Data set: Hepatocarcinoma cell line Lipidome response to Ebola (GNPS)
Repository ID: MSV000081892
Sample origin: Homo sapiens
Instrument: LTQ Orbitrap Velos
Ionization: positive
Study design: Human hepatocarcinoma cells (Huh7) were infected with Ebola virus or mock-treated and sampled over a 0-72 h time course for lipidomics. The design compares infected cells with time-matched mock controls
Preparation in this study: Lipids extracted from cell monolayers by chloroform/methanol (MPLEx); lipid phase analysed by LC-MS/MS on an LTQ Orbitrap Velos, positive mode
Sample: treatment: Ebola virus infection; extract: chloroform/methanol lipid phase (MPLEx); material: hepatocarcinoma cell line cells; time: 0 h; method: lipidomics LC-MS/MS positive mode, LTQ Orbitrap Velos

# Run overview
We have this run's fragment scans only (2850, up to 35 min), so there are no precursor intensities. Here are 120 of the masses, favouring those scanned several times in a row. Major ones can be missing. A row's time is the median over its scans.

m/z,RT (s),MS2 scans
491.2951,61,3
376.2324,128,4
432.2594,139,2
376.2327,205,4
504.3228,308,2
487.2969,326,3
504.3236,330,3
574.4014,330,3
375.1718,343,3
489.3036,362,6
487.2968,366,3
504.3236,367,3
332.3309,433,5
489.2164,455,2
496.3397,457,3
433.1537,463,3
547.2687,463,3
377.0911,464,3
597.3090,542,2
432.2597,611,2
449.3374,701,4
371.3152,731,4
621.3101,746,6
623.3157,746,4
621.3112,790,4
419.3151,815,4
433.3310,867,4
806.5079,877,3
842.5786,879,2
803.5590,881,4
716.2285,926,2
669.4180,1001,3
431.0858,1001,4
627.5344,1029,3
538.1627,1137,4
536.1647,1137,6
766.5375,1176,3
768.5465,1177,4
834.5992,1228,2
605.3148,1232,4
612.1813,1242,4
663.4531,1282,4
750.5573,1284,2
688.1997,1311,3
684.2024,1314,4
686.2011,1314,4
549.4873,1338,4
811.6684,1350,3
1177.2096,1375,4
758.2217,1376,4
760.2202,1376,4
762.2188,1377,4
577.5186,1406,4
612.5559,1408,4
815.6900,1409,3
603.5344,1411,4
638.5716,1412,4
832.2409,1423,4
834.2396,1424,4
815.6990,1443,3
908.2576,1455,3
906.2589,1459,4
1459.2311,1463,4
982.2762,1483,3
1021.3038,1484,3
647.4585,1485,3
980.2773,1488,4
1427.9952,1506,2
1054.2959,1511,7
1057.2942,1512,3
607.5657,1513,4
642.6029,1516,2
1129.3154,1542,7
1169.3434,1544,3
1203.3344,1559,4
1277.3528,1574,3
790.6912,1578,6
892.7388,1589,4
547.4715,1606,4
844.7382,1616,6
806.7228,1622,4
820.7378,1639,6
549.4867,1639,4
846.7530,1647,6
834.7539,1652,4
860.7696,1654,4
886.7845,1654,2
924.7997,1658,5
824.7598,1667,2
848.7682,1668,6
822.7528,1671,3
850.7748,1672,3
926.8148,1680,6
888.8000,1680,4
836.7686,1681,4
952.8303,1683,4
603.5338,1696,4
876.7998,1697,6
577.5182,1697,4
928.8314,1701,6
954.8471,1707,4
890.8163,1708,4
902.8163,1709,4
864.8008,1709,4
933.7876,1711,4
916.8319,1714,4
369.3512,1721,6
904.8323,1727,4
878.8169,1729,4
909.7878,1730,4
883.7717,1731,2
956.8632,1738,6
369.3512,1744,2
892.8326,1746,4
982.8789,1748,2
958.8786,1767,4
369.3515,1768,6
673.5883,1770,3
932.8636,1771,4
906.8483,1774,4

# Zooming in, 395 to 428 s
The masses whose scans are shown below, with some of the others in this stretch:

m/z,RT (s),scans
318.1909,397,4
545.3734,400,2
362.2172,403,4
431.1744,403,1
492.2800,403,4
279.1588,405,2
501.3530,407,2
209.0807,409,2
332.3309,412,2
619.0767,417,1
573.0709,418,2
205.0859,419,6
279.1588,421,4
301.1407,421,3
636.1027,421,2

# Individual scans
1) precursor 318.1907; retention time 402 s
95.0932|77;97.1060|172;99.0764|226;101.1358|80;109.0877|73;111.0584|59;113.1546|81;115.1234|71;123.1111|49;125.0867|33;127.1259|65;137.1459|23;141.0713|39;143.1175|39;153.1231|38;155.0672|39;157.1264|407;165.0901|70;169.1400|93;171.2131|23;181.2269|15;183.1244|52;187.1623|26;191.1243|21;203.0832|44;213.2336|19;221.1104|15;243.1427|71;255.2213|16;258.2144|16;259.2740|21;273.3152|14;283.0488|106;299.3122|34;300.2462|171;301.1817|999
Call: Composition C15H28NO6+; not identified further. This scan alone may not settle the call. Some main peaks are unassigned, so the spectrum may be mixed.

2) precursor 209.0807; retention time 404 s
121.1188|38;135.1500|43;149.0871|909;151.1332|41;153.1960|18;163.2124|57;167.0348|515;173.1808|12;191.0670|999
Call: Ion C11H13O4+, likely [M+H]+ of C11H12O4; structure open.

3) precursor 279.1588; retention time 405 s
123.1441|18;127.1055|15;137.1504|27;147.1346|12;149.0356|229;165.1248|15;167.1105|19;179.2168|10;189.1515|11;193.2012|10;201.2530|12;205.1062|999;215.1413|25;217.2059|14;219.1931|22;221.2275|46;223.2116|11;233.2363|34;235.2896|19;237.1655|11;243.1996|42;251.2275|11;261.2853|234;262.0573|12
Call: Composition C16H23O4+; not identified further. This scan alone may not settle the call. Some main peaks are unassigned, so the spectrum may be mixed.

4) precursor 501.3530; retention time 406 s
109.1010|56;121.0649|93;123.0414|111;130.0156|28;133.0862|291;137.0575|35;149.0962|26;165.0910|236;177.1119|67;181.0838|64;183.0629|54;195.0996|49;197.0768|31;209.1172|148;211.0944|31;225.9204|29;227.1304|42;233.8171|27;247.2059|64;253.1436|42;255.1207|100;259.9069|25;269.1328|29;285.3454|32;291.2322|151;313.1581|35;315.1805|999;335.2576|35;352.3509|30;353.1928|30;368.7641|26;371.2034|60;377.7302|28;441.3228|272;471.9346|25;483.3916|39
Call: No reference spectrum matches. Formula candidates: C26H49N2O7+ 0.48. By mass alone: 133.0862 C6H13O3+, 121.0649 C8H9O+, 109.1010 C8H13+. Commonly read as 133.0862 (polyethylene glycol unit), though other structures fit.

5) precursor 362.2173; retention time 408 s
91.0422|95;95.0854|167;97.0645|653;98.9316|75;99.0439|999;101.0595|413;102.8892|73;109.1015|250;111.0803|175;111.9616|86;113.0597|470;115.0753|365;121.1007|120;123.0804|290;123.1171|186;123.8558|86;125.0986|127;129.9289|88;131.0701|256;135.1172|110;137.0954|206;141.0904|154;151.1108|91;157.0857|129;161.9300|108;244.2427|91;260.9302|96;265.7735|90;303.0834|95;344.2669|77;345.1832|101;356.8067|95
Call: Ion C17H32NO7+, likely [M+NH4]+ of C17H28O7; structure open.
Peak formulas, by exact mass: 157.0857 = C8H13O3+; 141.0904 = C8H13O2+; 137.0954 = C9H13O+; 135.1172 = C10H15+; 131.0701 = C6H11O3+; 123.1171 = C9H15+; 123.0804 = C8H11O+; 121.1007 = C9H13+; 115.0753 = C6H11O2+; 113.0597 = C6H9O2+; 111.0803 = C7H11O+; 109.1015 = C8H13+; 101.0595 = C5H9O2+; 99.0439 = C5H7O2+; 97.0645 = C6H9O+; 95.0854 = C7H11+

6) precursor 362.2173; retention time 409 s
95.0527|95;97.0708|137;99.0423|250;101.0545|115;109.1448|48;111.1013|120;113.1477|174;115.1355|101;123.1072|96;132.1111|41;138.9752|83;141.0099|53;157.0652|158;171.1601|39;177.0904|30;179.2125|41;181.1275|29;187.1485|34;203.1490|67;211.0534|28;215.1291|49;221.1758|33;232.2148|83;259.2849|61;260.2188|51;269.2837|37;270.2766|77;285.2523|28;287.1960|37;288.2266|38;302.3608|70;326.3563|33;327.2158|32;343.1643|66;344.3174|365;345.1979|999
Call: Composition C17H32NO7+; not identified further. This scan alone may not settle the call. Some main peaks are unassigned, so the spectrum may be mixed.

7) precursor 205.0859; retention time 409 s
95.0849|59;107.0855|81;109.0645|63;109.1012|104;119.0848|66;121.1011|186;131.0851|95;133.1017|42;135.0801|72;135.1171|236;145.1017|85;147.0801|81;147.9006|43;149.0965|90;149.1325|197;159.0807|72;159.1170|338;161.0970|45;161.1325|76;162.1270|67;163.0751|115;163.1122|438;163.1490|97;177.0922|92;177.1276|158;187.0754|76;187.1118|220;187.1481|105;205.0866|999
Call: Best ion formula, uncertain: C12H13O3+. This scan alone may not settle the call.

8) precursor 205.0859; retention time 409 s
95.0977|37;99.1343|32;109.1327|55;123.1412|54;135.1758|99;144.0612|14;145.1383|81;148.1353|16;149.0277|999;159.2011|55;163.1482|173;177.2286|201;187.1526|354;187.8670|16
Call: Best ion formula, uncertain: C12H13O3+. This scan alone may not settle the call. Some main peaks are unassigned, so the spectrum may be mixed.

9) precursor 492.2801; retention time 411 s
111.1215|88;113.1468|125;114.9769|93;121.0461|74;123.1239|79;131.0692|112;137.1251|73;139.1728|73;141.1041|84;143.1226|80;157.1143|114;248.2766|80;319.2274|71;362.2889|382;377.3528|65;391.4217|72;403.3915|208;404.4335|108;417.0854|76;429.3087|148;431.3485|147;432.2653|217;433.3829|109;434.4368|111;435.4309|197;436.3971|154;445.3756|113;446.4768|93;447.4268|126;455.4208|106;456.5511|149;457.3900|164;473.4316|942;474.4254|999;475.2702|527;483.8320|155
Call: Composition C23H42NO10+; not identified further. This scan alone may not settle the call. Some main peaks are unassigned, so the spectrum may be mixed.

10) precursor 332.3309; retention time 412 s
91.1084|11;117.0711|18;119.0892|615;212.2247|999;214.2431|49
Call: Composition C23H42N+; not identified further. This scan alone may not settle the call. Some main peaks are unassigned, so the spectrum may be mixed.

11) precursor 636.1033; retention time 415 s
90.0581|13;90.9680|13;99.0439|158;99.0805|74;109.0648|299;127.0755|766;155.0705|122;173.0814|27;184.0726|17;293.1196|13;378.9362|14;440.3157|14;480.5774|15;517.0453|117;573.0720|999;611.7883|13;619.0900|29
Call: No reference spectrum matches. Formula candidates: C23H26NO20+ 0.75. If C23H26NO20+: assigned ions: 573.0720 C22H21O18+, 517.0453 C19H17O17+, 155.0705 C8H11O3+, 127.0755 C7H11O2+, 109.0648 C7H9O+, 99.0805 C6H11O+, 99.0439 C5H7O2+.

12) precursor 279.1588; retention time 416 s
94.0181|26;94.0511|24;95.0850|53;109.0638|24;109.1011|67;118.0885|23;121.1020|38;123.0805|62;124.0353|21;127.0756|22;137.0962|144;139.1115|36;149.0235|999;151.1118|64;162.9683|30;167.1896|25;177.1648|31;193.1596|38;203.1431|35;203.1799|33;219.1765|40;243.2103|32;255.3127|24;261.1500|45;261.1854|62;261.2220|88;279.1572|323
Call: Ion C16H23O4+, likely [M+H]+ of C16H22O4; structure open. Class: Benzene and substituted derivatives.
Peak formulas, by exact mass: 279.1572 = precursor; 151.1118 = C10H15O+; 149.0235 = C8H5O3+; 137.0962 = C9H13O+; 123.0805 = C8H11O+; 109.1011 = C8H13+; 95.0850 = C7H11+

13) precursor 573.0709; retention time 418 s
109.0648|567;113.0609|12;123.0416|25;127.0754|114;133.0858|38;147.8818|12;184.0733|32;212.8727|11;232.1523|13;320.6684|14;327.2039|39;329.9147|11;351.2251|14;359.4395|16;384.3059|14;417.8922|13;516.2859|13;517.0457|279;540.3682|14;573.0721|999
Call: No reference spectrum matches. No formula scored well. By mass alone: 133.0858 C6H13O3+, 127.0754 C7H11O2+, 109.0648 C7H9O+.

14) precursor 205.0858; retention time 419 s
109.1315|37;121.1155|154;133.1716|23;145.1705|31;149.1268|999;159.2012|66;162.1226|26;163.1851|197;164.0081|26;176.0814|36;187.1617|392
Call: Best ion formula, uncertain: C12H13O3+. This scan alone may not settle the call. Some main peaks are unassigned, so the spectrum may be mixed.

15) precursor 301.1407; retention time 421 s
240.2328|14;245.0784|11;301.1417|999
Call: Composition C16H22NaO4+; not identified further. This scan alone may not settle the call.

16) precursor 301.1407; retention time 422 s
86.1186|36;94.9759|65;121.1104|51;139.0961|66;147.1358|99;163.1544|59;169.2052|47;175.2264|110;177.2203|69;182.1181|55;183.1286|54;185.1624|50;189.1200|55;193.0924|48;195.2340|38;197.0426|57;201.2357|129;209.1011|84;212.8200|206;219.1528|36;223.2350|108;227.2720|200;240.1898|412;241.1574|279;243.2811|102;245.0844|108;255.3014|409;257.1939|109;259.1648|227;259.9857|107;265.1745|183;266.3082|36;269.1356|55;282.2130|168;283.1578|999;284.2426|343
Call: Composition C16H22NaO4+; not identified further. This scan alone may not settle the call. Some main peaks are unassigned, so the spectrum may be mixed.

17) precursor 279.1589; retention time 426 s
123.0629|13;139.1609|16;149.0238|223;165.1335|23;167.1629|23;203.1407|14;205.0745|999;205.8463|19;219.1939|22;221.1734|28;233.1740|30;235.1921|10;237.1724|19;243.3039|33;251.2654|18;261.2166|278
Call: Composition C16H23O4+; not identified further. This scan alone may not settle the call. Some main peaks are unassigned, so the spectrum may be mixed.

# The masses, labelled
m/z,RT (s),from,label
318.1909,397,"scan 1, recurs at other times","probably C15H28NO6+ (the spectrum may be mixed) (perhaps background, or a peak's tail)"
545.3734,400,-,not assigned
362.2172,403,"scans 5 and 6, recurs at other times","probably C17H28O7 [M+NH4]+ (perhaps background, or a peak's tail)"
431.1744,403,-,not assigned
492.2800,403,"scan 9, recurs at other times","probably C23H42NO10+ (the spectrum may be mixed) (perhaps background, or a peak's tail)"
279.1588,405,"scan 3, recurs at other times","probably C16H23O4+ (the spectrum may be mixed) (perhaps background, or a peak's tail)"
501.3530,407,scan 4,not assigned
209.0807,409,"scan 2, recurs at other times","probably C11H12O4 [M+H]+ (perhaps background, or a peak's tail)"
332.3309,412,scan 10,probably C23H42N+ (the spectrum may be mixed)
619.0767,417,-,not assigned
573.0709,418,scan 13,not assigned
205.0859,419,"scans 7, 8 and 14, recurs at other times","tentatively C12H13O3+ (perhaps background, or a peak's tail)"
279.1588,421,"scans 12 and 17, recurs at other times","probably C16H22O4 [M+H]+ (perhaps background, or a peak's tail)"
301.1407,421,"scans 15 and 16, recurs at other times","probably C16H22NaO4+ (perhaps background, or a peak's tail)"
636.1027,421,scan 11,not assigned